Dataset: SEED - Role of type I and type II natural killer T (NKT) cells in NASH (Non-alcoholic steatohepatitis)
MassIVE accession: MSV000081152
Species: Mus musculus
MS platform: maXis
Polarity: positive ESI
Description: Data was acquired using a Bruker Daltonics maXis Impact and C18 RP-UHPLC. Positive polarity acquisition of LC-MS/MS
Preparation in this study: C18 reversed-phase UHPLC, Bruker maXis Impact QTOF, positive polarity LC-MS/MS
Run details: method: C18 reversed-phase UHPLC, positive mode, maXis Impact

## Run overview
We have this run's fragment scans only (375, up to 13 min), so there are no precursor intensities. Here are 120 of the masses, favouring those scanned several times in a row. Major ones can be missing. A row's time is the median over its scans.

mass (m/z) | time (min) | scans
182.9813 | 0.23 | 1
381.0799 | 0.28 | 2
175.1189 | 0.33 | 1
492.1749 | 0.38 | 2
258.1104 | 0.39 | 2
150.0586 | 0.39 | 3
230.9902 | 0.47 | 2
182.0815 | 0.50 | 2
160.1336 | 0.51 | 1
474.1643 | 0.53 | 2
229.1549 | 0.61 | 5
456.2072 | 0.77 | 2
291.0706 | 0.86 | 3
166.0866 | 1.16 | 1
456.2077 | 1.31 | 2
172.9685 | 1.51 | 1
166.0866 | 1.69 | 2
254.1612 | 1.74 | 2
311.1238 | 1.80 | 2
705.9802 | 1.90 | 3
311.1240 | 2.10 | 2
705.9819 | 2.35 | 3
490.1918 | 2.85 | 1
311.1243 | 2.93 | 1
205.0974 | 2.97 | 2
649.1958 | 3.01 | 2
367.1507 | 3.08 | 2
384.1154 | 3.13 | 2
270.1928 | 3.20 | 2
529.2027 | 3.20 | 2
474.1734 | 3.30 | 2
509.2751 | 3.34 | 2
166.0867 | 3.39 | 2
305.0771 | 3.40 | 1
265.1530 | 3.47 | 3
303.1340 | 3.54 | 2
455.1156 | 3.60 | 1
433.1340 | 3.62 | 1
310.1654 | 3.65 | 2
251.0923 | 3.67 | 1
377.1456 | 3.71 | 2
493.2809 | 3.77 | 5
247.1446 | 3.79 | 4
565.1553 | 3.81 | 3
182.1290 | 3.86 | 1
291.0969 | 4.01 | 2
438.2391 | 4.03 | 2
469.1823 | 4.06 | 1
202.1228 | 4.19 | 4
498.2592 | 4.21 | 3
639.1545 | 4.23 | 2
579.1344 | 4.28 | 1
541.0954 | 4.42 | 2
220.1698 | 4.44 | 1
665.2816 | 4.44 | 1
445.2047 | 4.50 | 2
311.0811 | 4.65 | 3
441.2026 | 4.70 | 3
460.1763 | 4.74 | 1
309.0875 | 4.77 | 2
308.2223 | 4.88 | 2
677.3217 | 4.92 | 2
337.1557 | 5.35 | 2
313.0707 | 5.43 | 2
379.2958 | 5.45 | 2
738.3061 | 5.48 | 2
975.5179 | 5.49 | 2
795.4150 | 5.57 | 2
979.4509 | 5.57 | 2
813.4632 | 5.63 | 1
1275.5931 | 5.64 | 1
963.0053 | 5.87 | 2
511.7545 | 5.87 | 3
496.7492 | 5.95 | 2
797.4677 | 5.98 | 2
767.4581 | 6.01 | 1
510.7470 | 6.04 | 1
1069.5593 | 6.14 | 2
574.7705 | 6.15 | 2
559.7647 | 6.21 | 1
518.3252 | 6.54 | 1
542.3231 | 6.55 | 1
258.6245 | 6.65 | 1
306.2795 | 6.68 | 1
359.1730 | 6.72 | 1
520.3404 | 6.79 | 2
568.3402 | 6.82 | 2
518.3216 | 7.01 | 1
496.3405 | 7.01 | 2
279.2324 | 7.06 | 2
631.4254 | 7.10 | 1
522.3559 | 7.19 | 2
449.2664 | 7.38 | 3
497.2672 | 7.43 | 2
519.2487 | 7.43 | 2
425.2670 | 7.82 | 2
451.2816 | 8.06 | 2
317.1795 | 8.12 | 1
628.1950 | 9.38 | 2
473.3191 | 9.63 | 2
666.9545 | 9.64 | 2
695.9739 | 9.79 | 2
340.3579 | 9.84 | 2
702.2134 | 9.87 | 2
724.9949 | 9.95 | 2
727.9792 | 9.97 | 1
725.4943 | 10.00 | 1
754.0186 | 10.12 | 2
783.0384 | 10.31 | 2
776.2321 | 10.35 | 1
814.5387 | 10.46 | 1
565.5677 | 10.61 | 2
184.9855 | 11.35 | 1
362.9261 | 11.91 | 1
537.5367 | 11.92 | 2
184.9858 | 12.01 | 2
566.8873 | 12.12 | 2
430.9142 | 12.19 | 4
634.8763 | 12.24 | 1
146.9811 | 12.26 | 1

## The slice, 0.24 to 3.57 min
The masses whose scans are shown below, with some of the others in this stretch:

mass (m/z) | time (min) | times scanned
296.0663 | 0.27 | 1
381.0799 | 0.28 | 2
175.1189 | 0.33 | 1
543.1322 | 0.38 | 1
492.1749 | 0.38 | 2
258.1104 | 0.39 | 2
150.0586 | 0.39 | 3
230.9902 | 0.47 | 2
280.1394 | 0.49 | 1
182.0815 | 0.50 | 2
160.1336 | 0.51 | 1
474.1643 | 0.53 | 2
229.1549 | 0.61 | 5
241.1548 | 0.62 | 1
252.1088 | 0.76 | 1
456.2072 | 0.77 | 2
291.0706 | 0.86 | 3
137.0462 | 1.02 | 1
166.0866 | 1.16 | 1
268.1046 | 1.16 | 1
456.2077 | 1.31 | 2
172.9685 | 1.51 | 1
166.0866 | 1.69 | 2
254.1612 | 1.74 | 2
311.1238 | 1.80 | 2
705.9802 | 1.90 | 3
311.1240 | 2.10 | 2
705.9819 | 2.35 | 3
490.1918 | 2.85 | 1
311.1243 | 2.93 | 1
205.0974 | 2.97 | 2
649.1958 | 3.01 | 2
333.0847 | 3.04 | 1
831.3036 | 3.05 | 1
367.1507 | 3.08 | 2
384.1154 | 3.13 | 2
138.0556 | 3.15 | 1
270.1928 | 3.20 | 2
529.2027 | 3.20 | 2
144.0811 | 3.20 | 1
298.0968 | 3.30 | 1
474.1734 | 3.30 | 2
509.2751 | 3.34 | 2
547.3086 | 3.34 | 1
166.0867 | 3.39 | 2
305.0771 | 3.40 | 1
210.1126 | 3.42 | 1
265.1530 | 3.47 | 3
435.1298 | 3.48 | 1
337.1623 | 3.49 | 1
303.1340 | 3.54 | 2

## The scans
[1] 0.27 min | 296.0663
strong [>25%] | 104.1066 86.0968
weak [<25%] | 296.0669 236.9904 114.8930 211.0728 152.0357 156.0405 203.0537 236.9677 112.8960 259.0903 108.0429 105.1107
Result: Small ions: 86.0968 C5H12N+. No formula scored well. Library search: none.

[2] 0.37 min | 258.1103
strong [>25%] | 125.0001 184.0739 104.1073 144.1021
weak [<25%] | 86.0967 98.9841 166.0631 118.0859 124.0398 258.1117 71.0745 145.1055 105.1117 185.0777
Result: [M+H]+ of C8H20NO6P. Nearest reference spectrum Glycero-3-phosphocholine, C[N+](C)(C)CCOP(=O)([O-])OCC(O)CO; the fit is partial, so an isomer is as likely. Could also be LPE O-3:0 (CCCOCC(O)COP(=O)(O)OCCN).
Peak assignments: 258.1117: C8H21NO6P+ precursor | 184.0739: C5H15NO4P+ loss of C3H6O2 | 166.0631: C5H13NO3P+ loss of C3H8O3 | 125.0001: C2H6O4P+ | 104.1073: C5H14NO+ | 98.9841: H4O4P+ | 86.0967: C5H12N+

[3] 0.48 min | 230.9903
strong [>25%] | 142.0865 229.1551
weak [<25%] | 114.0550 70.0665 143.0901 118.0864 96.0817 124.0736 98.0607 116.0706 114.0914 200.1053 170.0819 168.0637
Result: No formula scored well. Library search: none.

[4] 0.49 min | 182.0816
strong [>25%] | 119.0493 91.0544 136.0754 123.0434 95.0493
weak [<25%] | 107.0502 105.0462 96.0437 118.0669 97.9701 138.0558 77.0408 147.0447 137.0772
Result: [M+H]+ of Tyrosine (C9H11NO3); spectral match. NC(Cc1ccc(O)cc1)C(=O)O. Class: Organic acids and derivatives > Carboxylic acids and derivatives.
Peak assignments: 147.0447: C9H7O2+ loss of H2O + NH3 | 136.0754: C8H10NO+ tyrosine immonium | 123.0434: C7H7O2+ loss of C2H5NO | 119.0493: C8H7O+ loss of CH5NO2 | 107.0502: C7H7O+ hydroxybenzyl | 95.0493: C6H7O+ (piece *c1ccc(O)cc1) | 91.0544: C7H7+ benzyl/tropylium

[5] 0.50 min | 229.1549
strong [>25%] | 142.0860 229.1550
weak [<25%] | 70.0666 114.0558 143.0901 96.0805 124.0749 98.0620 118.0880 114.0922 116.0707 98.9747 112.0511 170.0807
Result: Best ion formula, uncertain: C11H21N2O3+. This scan alone may not settle the call.
Peak assignments: 229.1550: C11H21N2O3+ precursor | 142.0860: C7H12NO2+ loss of C4H9NO | 114.0558: C5H8NO2+ | 96.0805: C6H10N+

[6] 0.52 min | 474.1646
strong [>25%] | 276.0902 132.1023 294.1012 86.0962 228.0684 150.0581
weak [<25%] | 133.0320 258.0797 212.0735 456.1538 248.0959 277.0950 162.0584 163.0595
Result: Ion C17H32NO12S+, likely [M+H]+ of C17H31NO12S; structure open.
Possible structures for C17H31NO12S [M+H]+ (probability): 0.07 CSCCC(NCC1(O)OC(CO)C(OC2OC(CO)C(O)C(O)C2O)C1O)C(=O)O | 0.05 CSCCC(NCC1(O)OCC(O)C(OC2OC(CO)C(O)C(O)C2O)C1O)C(=O)O (in silico) | 0.88 something else
Peak assignments: 456.1538: C17H30NO11S+ loss of H2O | 294.1012: C11H20NO6S+ | 276.0902: C11H18NO5S+ | 258.0797: C11H16NO4S+ | 248.0959: C10H18NO4S+ | 162.0584: C6H12NO2S+ | 150.0581: C5H12NO2S+ | 133.0320: C5H9O2S+ | 132.1023: C6H14NO2+ | 86.0962: C5H12N+

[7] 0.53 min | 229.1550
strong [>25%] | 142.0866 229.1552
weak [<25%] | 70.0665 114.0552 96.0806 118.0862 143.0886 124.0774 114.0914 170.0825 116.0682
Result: [M]+ of C11H21N2O3; best candidate, uncertain: Tmap, CC(C(=O)N1CCCC1C(=O)[O-])[N+](C)(C)C.
Possible structures (probability): 0.68 Tmap, CC(C(=O)N1CCCC1C(=O)[O-])[N+](C)(C)C as [M]+ | 0.03 C[N+](C)(C)CCC(=O)N1CCCC1C(=O)O as [M]+ (in silico) | 0.29 something else
Peak assignments: 229.1552: C11H21N2O3+ precursor | 142.0866: C7H12NO2+ loss of C4H9NO | 118.0862: C5H12NO2+ | 114.0914: C6H12NO+ | 114.0552: C5H8NO2+ | 96.0806: C6H10N+

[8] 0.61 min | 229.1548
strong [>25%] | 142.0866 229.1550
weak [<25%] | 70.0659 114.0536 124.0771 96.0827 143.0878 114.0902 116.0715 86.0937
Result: The ion is C11H21N2O3+. This scan alone may not settle the call.
Possible structures for C11H20N2O3 [M]+ (probability): 0.25 Tmap, CC(C(=O)N1CCCC1C(=O)[O-])[N+](C)(C)C | 0.75 something else
Peak assignments: 229.1550: C11H21N2O3+ precursor | 142.0866: C7H12NO2+ loss of C4H9NO | 70.0659: C4H8N+

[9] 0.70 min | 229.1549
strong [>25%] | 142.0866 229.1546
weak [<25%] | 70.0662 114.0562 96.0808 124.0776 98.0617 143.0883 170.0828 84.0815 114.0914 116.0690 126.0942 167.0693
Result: The ion is C11H21N2O3+. This scan alone may not settle the call.
Possible structures for C11H20N2O3 [M]+ (probability): 0.25 Tmap, CC(C(=O)N1CCCC1C(=O)[O-])[N+](C)(C)C | 0.75 something else
Peak assignments: 229.1546: C11H21N2O3+ precursor | 142.0866: C7H12NO2+ loss of C4H9NO | 114.0562: C5H8NO2+ | 96.0808: C6H10N+ | 70.0662: C4H8N+

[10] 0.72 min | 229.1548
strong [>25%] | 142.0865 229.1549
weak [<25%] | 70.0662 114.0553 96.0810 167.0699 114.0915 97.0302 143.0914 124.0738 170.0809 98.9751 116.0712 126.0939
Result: [M]+ of C11H21N2O3; best candidate, uncertain: Tmap, CC(C(=O)N1CCCC1C(=O)[O-])[N+](C)(C)C.
Possible structures (probability): 0.67 Tmap, CC(C(=O)N1CCCC1C(=O)[O-])[N+](C)(C)C as [M]+ | 0.03 C[N+](C)(C)CCC(=O)N1CCCC1C(=O)O as [M]+ (in silico) | 0.30 something else
Peak assignments: 229.1549: C11H21N2O3+ precursor | 142.0865: C7H12NO2+ loss of C4H9NO | 114.0915: C6H12NO+ | 114.0553: C5H8NO2+ | 96.0810: C6H10N+ | 70.0662: C4H8N+

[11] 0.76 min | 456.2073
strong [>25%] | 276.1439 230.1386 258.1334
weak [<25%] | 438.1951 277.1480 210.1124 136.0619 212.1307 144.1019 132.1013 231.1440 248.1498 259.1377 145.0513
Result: Ion C18H34NO12+, likely [M+H]+ of C18H33NO12; structure open.
Possible structures for C18H33NO12 [M+H]+ (probability): 0.12 CC(C)CC(NCC1(O)OCC(O)C(OC2OC(CO)C(O)C(O)C2O)C1O)C(=O)O | 0.12 CC(C)CC(NCC1(O)OC(CO)C(OC2OC(CO)C(O)C(O)C2O)C1O)C(=O)O | 0.76 something else
Peak assignments: 276.1439: C12H22NO6+ | 258.1334: C12H20NO5+ | 248.1498: C11H22NO5+ | 230.1386: C11H20NO4+ | 210.1124: C11H16NO3+ | 144.1019: C7H14NO2+ | 132.1013: C6H14NO2+

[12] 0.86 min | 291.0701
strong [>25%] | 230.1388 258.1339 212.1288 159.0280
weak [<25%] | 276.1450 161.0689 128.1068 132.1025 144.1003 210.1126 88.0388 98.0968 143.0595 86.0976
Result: The ion is C10H12N4NaO5+. Some main peaks are unassigned, so the spectrum may be mixed.

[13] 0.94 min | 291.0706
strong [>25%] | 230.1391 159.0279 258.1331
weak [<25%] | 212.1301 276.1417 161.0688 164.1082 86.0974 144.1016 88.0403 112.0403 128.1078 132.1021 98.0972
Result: The ion is C10H12N4NaO5+. Some main peaks are unassigned, so the spectrum may be mixed.

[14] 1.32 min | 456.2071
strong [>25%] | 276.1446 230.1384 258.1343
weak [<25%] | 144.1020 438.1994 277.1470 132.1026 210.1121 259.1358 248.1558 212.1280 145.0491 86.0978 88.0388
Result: Ion C18H34NO12+, likely [M+H]+ of C18H33NO12; structure open.
Possible structures for C18H33NO12 [M+H]+ (probability): 0.12 CC(C)CC(NCC1(O)OCC(O)C(OC2OC(CO)C(O)C(O)C2O)C1O)C(=O)O | 0.12 CC(C)CC(NCC1(O)OC(CO)C(OC2OC(CO)C(O)C(O)C2O)C1O)C(=O)O | 0.76 something else
Peak assignments: 438.1994: C18H32NO11+ loss of H2O | 276.1446: C12H22NO6+ | 258.1343: C12H20NO5+ | 230.1384: C11H20NO4+ | 212.1280: C11H18NO3+ | 210.1121: C11H16NO3+ | 145.0491: C6H9O4+ | 144.1020: C7H14NO2+ | 132.1026: C6H14NO2+ | 88.0388: C3H6NO2+

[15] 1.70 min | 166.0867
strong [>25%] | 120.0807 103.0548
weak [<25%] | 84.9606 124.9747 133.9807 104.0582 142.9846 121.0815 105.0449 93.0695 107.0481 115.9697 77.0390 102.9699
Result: [M+H]+ of C9H11NO2: Phenylalanine, NC(Cc1ccccc1)C(=O)O.
Possible structures for C9H11NO2 [M+H]+ (probability): 0.91 Phenylalanine, NC(Cc1ccccc1)C(=O)O | 0.09 something else
Peak assignments: 120.0807: C8H10N+ phenylalanine immonium | 103.0548: C8H7+ loss of CH5NO2 | 93.0695: C7H9+ (piece *Cc1ccccc1) | 77.0390: C6H5+ phenyl

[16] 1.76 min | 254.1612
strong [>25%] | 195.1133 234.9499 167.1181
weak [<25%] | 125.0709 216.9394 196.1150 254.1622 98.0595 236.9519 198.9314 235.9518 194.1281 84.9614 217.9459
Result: [M+H]+ of C11H19N5O2; a weak lead is Verpacamide A, NC(N)=NCCCC1NC(=O)C2CCCN2C1=O or something close to it. Likely class: Carboxylic acids and derivatives.
Peak assignments: 254.1622: C11H20N5O2+ precursor | 195.1133: C10H15N2O2+ loss of CH5N3 | 167.1181: C9H15N2O+ loss of C2H5N3O | 125.0709: C6H9N2O+ | 98.0595: C5H8NO+

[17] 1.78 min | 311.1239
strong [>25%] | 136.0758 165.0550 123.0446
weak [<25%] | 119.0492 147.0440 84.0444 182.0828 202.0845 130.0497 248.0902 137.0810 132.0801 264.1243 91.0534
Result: Putatively Glutamyltyrosine (C14H18N2O6, [M+H]+): NC(CCC(=O)NC(Cc1ccc(O)cc1)C(=O)O)C(=O)O. Compound class: Carboxylic acids and derivatives.
Peak assignments: 165.0550: C9H9O3+ (piece *C(Cc1ccc(O)cc1)C(=O)O) | 147.0440: C9H7O2+ | 136.0758: C8H10NO+ tyrosine immonium | 130.0497: C5H8NO3+ (piece *C(=O)CCC(N)C(=O)O) | 123.0446: C7H7O2+ | 119.0492: C8H7O+ | 84.0444: C4H6NO+

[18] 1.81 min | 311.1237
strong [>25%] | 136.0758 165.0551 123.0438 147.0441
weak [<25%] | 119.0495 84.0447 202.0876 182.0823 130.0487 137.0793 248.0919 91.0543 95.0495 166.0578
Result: C14H18N2O6, seen as [M+H]+. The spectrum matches Glutamyltyrosine, OC(=O)C(N)CCC(=O)NC(Cc1ccc(O)cc1)C(=O)O (MSI level 2). (Carboxylic acids and derivatives).
Peak assignments: 248.0919: C13H14NO4+ loss of CH5NO2 | 202.0876: C12H12NO2+ | 182.0823: C9H12NO3+ (piece *NC(Cc1ccc(O)cc1)C(=O)O) | 165.0551: C9H9O3+ (piece *C(Cc1ccc(O)cc1)C(=O)O) | 147.0441: C9H7O2+ | 136.0758: C8H10NO+ tyrosine immonium | 123.0438: C7H7O2+ | 119.0495: C8H7O+ | 95.0495: C6H7O+ (piece *c1ccc(O)cc1) | 91.0543: C7H7+ benzyl/tropylium | 84.0447: C4H6NO+

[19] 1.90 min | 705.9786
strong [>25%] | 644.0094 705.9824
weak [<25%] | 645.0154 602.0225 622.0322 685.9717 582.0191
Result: No formula scored well. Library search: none.

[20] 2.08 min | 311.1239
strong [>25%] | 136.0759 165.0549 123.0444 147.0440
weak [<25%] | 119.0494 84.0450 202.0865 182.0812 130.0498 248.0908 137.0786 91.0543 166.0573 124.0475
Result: Glutamyltyrosine, C14H18N2O6, [M+H]+, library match (level 2). SMILES NC(CCC(=O)NC(Cc1ccc(O)cc1)C(=O)O)C(=O)O. Class: Organic acids and derivatives / Carboxylic acids and derivatives.
Peak assignments: 202.0865: C12H12NO2+ | 182.0812: C9H12NO3+ (piece *NC(Cc1ccc(O)cc1)C(=O)O) | 165.0549: C9H9O3+ (piece *C(Cc1ccc(O)cc1)C(=O)O) | 147.0440: C9H7O2+ | 136.0759: C8H10NO+ tyrosine immonium | 130.0498: C5H8NO3+ (piece *C(=O)CCC(N)C(=O)O) | 123.0444: C7H7O2+ | 119.0494: C8H7O+ | 91.0543: C7H7+ benzyl/tropylium | 84.0450: C4H6NO+

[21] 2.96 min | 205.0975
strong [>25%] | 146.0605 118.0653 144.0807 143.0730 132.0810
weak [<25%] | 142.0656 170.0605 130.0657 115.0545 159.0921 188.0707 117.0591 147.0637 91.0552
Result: C11H12N2O2, seen as [M+H]+. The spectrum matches Tryptophan, C(N)(Cc1c[nH]c2ccccc12)C(=O)O (MSI level 2).
Peak assignments: 188.0707: C11H10NO2+ loss of NH3 | 170.0605: C11H8NO+ loss of H2O + NH3 | 159.0921: C10H11N2+ tryptophan immonium | 146.0605: C9H8NO+ loss of C2H5NO | 144.0807: C10H10N+ loss of CH3NO2 | 143.0730: C10H9N+• | 142.0656: C10H8N+ loss of CH5NO2 | 132.0810: C9H10N+ (piece *Cc1c[nH]c2ccccc12) | 130.0657: C9H8N+ indolylmethyl (quinolinium) | 118.0653: C8H8N+ (piece *c1c[nH]c2ccccc12) | 115.0545: C9H7+ loss of C2H6N2O2 | 91.0552: C7H7+

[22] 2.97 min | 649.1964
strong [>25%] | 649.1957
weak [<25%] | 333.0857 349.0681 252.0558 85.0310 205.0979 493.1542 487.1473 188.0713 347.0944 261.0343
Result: Ion C25H38NaO18+, likely [M+Na]+ of C25H38O18; structure open. This scan alone may not settle the call.
Peak assignments: 649.1957: C25H38NaO18+ precursor | 493.1542: C18H30NaO14+ | 487.1473: C21H27O13+ | 347.0944: C12H20NaO10+

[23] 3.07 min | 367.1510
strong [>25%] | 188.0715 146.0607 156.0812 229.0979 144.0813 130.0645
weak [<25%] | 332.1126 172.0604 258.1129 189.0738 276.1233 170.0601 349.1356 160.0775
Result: Level 3: C17H22N2O7 | [M+H]+ | 1-beta-D-Glucopyranosyl-L-tryptophan or isomer | NC(Cc1cn(C2OC(CO)C(O)C(O)C2O)c2ccccc12)C(=O)O.
Peak assignments: 332.1126: C17H18NO6+ loss of H2O + NH3 | 276.1233: C15H18NO4+ loss of C2H5NO3 | 258.1129: C15H16NO3+ | 229.0979: C13H13N2O2+ | 188.0715: C11H10NO2+ | 172.0604: C7H10NO4+ | 170.0601: C11H8NO+ | 156.0812: C11H10N+ | 146.0607: C9H8NO+ | 144.0813: C10H10N+ | 130.0645: C9H8N+

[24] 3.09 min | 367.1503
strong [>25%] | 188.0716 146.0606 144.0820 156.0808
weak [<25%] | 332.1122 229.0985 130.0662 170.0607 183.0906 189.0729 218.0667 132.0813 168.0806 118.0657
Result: [M+H]+ of C17H22N2O7, probably 1-beta-D-Glucopyranosyl-L-tryptophan, NC(Cc1cn(C2OC(CO)C(O)C(O)C2O)c2ccccc12)C(=O)O.
Possible structures for C17H22N2O7 [M+H]+ (probability): 0.71 1-beta-D-Glucopyranosyl-L-tryptophan, NC(Cc1cn(C2OC(CO)C(O)C(O)C2O)c2ccccc12)C(=O)O | 0.09 Tryptophan 2-C-mannoside, NC(Cc1c(C2OC(CO)C(O)C(O)C2O)[nH]c2ccccc12)C(=O)O | 0.20 something else
Peak assignments: 229.0985: C13H13N2O2+ | 218.0667: C8H12NO6+ | 188.0716: C11H10NO2+ | 170.0607: C11H8NO+ | 168.0806: C12H10N+ | 156.0808: C11H10N+ | 146.0606: C9H8NO+ | 144.0820: C10H10N+ | 132.0813: C9H10N+ | 130.0662: C9H8N+ indolylmethyl (quinolinium) | 118.0657: C8H8N+

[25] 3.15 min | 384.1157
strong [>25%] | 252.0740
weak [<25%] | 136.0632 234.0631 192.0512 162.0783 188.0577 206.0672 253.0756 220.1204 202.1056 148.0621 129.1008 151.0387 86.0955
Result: Putatively S-N6-succinyladenosine (C14H17N5O8, [M+H]+): O=C(O)CC(Nc1ncnc2c1ncn2C1OC(CO)C(O)C1O)C(=O)O. Class: Nucleosides, nucleotides, and analogues / Purine nucleosides.
Peak assignments: 252.0740: C9H10N5O4+ (piece *n1cnc2c(NC(CC(=O)O)C(=O)O)ncnc21) | 234.0631: C9H8N5O3+ | 188.0577: C8H6N5O+ | 162.0783: C7H8N5+ | 148.0621: C6H6N5+ | 136.0632: C7H8N2O+•

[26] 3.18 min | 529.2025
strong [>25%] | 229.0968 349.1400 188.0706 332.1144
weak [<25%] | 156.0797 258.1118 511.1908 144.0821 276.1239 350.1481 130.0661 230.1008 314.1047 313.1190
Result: Ion C23H33N2O12+, likely [M+H]+ of C23H32N2O12; structure open.
Peak assignments: 350.1481: C17H22N2O6+• | 349.1400: C17H21N2O6+ | 332.1144: C17H18NO6+ | 276.1239: C15H18NO4+ | 229.0968: C13H13N2O2+ | 188.0706: C11H10NO2+ | 144.0821: C10H10N+ | 130.0661: C9H8N+

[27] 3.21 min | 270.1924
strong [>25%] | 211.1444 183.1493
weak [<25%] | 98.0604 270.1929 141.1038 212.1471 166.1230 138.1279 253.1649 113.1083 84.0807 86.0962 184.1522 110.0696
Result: [M+H]+ of C12H23N5O2; a weak lead is cyclo(L-Leu-Arg), CC(C)CC1NC(=O)C(CCCNC(=N)N)NC1=O or something close to it. Likely class: Carboxylic acids and derivatives.
Possible structures for C12H23N5O2 [M+H]+ (probability): 0.37 cyclo(L-Leu-Arg), CC(C)CC1NC(=O)C(CCCNC(=N)N)NC1=O | 0.05 CCC(C)C1NC(=O)C(CCCNC(=N)N)NC1=O (in silico) | 0.58 something else
Peak assignments: 270.1929: C12H24N5O2+ precursor | 211.1444: C11H19N2O2+ loss of CH5N3 | 183.1493: C10H19N2O+ loss of C2H5N3O | 166.1230: C10H16NO+ | 138.1279: C9H16N+ | 113.1083: C6H13N2+ | 98.0604: C5H8NO+ | 86.0962: C5H12N+ | 84.0807: C5H10N+

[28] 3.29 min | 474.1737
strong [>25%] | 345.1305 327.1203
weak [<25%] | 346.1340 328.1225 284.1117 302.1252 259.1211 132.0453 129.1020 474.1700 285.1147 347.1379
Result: [M+H]+ of C20H23N7O7, probably Folinic acid, Nc1nc(=O)c2c([nH]1)NCC(CNc1ccc(C(=O)NC(CCC(=O)O)C(=O)O)cc1)N2C=O. Likely class: Carboxylic acids and derivatives.
Possible structures for C20H23N7O7 [M+H]+ (probability): 0.75 Folinic acid, Nc1nc(=O)c2c([nH]1)NCC(CNc1ccc(C(=O)NC(CCC(=O)O)C(=O)O)cc1)N2C=O | 0.05 CN1C(=O)c2nc(N)nc(=O)n2CC1CNc1ccc(C(=O)NC(CCC(=O)O)C(=O)O)cc1 | 0.03 10-Formyltetrahydrofolate, Nc1nc2c(c(=O)[nH]1)NC(CN(C=O)c1ccc(C(=O)NC(CCC(=O)O)C(=O)O)cc1)CN2 | 0.17 something else
Peak assignments: 474.1700: C20H24N7O7+ precursor | 345.1305: C15H17N6O4+ | 284.1117: C9H14N7O4+ | 132.0453: C8H6NO+ | 129.1020: C6H13N2O+

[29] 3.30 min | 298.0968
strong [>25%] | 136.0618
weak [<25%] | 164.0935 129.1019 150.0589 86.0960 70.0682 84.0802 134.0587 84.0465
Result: Ion C11H16N5O3S+, likely [M+H]+ of C11H15N5O3S; structure open.
Possible structures for C11H15N5O3S [M+H]+ (probability): 0.30 5'-methylthioadenosine, CSCC1OC(n2cnc3c(N)ncnc32)C(O)C1O | 0.04 CSC1C(O)C(CO)OC1n1cnc2c(N)ncnc21 | 0.66 something else
Peak assignments: 164.0935: C7H10N5+ | 150.0589: C5H12NO2S+ | 136.0618: C5H6N5+ | 129.1019: C6H13N2O+ | 86.0960: C5H12N+ | 84.0802: C5H10N+

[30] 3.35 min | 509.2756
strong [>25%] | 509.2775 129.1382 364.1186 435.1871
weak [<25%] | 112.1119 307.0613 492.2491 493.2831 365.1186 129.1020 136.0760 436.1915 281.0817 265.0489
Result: Ion C28H37N4O5+, likely [M+H]+ of C28H36N4O5; structure open.
Peak assignments: 509.2775: C28H37N4O5+ precursor | 492.2491: C28H34N3O5+ loss of NH3 | 364.1186: C21H18NO5+ | 307.0613: C18H11O5+ | 281.0817: C17H13O4+ | 136.0760: C8H10NO+ | 129.1382: C7H17N2+ | 129.1020: C6H13N2O+ | 112.1119: C7H14N+

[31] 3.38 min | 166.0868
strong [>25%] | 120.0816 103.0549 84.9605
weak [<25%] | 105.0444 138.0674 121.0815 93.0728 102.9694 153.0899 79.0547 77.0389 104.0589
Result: [M+H]+ of C9H11NO2, probably Phenylalanine, NC(Cc1ccccc1)C(=O)O. Likely class: Carboxylic acids and derivatives.
Possible structures for C9H11NO2 [M+H]+ (probability): 0.90 Phenylalanine, NC(Cc1ccccc1)C(=O)O | 0.10 something else
Peak assignments: 138.0674: C8H10O2+• | 120.0816: C8H10N+ phenylalanine immonium | 103.0549: C8H7+ loss of CH5NO2 | 79.0547: C6H7+ (piece *c1ccccc1) | 77.0389: C6H5+ phenyl

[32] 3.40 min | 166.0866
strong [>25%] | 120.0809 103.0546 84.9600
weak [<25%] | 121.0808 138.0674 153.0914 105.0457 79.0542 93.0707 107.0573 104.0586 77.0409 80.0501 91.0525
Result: [M+H]+ of C9H11NO2, probably Phenylalanine, NC(Cc1ccccc1)C(=O)O. Likely class: Carboxylic acids and derivatives.
Possible structures for C9H11NO2 [M+H]+ (probability): 0.89 Phenylalanine, NC(Cc1ccccc1)C(=O)O | 0.11 something else
Peak assignments: 138.0674: C8H10O2+• | 120.0809: C8H10N+ phenylalanine immonium | 103.0546: C8H7+ loss of CH5NO2 | 93.0707: C7H9+ (piece *Cc1ccccc1) | 80.0501: C5H6N+ loss of C4H6O2 | 79.0542: C6H7+ (piece *c1ccccc1)

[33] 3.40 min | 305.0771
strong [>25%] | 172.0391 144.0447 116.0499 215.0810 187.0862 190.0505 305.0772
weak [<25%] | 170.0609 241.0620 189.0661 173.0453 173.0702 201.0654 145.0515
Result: [M+H]+ of C14H12N2O6; a weak lead is 2-(2-oxo-1,2-dihydroquinoline-4-carboxamido)succinic acid, O=C(O)CC(NC(=O)c1cc(O)nc2ccccc12)C(=O)O or something close to it.
Possible structures for C14H12N2O6 [M+H]+ (probability): 0.30 2-(2-oxo-1,2-dihydroquinoline-4-carboxamido)succinic acid, O=C(O)CC(NC(=O)c1cc(O)nc2ccccc12)C(=O)O | 0.70 something else
Peak assignments: 305.0772: C14H13N2O6+ precursor | 241.0620: C13H9N2O3+ loss of CH2O2 + H2O | 201.0654: C11H9N2O2+ | 190.0505: C10H8NO3+ | 189.0661: C10H9N2O2+ | 187.0862: C11H11N2O+ | 172.0391: C10H6NO2+ | 170.0609: C11H8NO+ | 144.0447: C9H6NO+ | 116.0499: C8H6N+

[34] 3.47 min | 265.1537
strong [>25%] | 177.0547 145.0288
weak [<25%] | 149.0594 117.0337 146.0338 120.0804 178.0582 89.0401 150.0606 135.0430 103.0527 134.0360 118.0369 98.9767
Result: [M+H]+ of C14H20N2O3; a weak lead is Valylphenylalanine, CC(C)C(N)C(=O)NC(Cc1ccccc1)C(=O)O or something close to it. This scan alone may not settle the call.
Peak assignments: 177.0547: C10H9O3+ loss of C4H12N2 | 149.0594: C9H9O2+ | 145.0288: C9H5O2+ | 120.0804: C8H10N+ | 117.0337: C8H5O+

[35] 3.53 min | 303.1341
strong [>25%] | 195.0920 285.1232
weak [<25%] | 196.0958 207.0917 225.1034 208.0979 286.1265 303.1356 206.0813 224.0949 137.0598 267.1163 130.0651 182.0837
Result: [M+H]+ of C16H18N2O4; best candidate, uncertain: Aspergillspin B, OCC(O)C(O)CC(O)c1nccc2c1[nH]c1ccccc12. Likely class: Harmala alkaloids.
Possible structures for C16H18N2O4 [M+H]+ (probability): 0.62 Aspergillspin B, OCC(O)C(O)CC(O)c1nccc2c1[nH]c1ccccc12 | 0.38 something else
Peak assignments: 303.1356: C16H19N2O4+ precursor | 285.1232: C16H17N2O3+ loss of H2O | 225.1034: C14H13N2O+ loss of C2H6O3 | 208.0979: C11H14NO3+ loss of C5H5NO | 207.0917: C14H11N2+ | 195.0920: C13H11N2+

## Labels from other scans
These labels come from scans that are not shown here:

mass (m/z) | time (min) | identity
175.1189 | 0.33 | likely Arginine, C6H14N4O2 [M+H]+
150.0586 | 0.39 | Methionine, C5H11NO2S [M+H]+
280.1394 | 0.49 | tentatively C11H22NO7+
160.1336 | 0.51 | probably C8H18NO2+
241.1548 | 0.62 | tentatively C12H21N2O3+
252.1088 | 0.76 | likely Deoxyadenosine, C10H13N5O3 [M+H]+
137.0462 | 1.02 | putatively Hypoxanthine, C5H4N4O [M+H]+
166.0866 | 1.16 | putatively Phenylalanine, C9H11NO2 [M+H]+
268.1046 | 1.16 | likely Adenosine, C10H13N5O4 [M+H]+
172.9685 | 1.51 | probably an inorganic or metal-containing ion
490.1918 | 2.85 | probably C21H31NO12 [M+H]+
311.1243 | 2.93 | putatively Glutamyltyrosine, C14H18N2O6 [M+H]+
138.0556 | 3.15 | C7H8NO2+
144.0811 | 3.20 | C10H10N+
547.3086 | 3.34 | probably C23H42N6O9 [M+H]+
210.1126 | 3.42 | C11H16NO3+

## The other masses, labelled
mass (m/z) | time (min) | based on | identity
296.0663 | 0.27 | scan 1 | not assigned
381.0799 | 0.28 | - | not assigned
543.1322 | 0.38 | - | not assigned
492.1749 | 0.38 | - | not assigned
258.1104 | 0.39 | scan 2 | tentatively Glycero-3-phosphocholine or an isomer, C8H20NO6P [M+H]+
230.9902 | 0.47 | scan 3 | not assigned
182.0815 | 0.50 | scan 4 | putatively Tyrosine, C9H11NO3 [M+H]+
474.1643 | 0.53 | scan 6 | probably C17H31NO12S [M+H]+
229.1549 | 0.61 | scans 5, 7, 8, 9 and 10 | tentatively Tmap, C11H21N2O3 [M]+
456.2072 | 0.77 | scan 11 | probably C18H33NO12 [M+H]+
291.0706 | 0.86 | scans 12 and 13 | probably C10H12N4NaO5+ (the spectrum may be mixed)
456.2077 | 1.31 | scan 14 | probably C18H33NO12 [M+H]+
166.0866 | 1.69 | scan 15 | Phenylalanine, C9H11NO2 [M+H]+
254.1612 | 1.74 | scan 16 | tentatively Verpacamide A or an isomer, C11H19N5O2 [M+H]+
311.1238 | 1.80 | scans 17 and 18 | putatively Glutamyltyrosine, C14H18N2O6 [M+H]+
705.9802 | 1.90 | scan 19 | not assigned
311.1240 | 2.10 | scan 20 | putatively Glutamyltyrosine, C14H18N2O6 [M+H]+
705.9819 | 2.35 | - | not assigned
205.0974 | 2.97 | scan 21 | putatively Tryptophan, C11H12N2O2 [M+H]+
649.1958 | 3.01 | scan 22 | probably C25H38O18 [M+Na]+
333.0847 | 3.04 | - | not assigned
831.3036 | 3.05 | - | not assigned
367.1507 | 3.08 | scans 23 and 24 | likely 1-beta-D-Glucopyranosyl-L-tryptophan, C17H22N2O7 [M+H]+
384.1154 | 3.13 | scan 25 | putatively S-N6-succinyladenosine, C14H17N5O8 [M+H]+
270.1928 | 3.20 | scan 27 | tentatively cyclo(L-Leu-Arg) or an isomer, C12H23N5O2 [M+H]+
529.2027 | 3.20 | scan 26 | probably C23H32N2O12 [M+H]+
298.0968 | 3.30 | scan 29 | probably C11H15N5O3S [M+H]+
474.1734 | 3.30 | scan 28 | likely Folinic acid, C20H23N7O7 [M+H]+
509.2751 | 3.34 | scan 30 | probably C28H36N4O5 [M+H]+
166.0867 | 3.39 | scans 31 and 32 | likely Phenylalanine, C9H11NO2 [M+H]+
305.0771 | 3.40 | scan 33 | tentatively 2-(2-oxo-1,2-dihydroquinoline-4-carboxamido)succinic acid or an isomer, C14H12N2O6 [M+H]+
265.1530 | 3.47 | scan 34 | tentatively Valylphenylalanine or an isomer, C14H20N2O3 [M+H]+
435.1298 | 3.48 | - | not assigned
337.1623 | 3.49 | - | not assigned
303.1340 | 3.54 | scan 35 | tentatively Aspergillspin B, C16H18N2O4 [M+H]+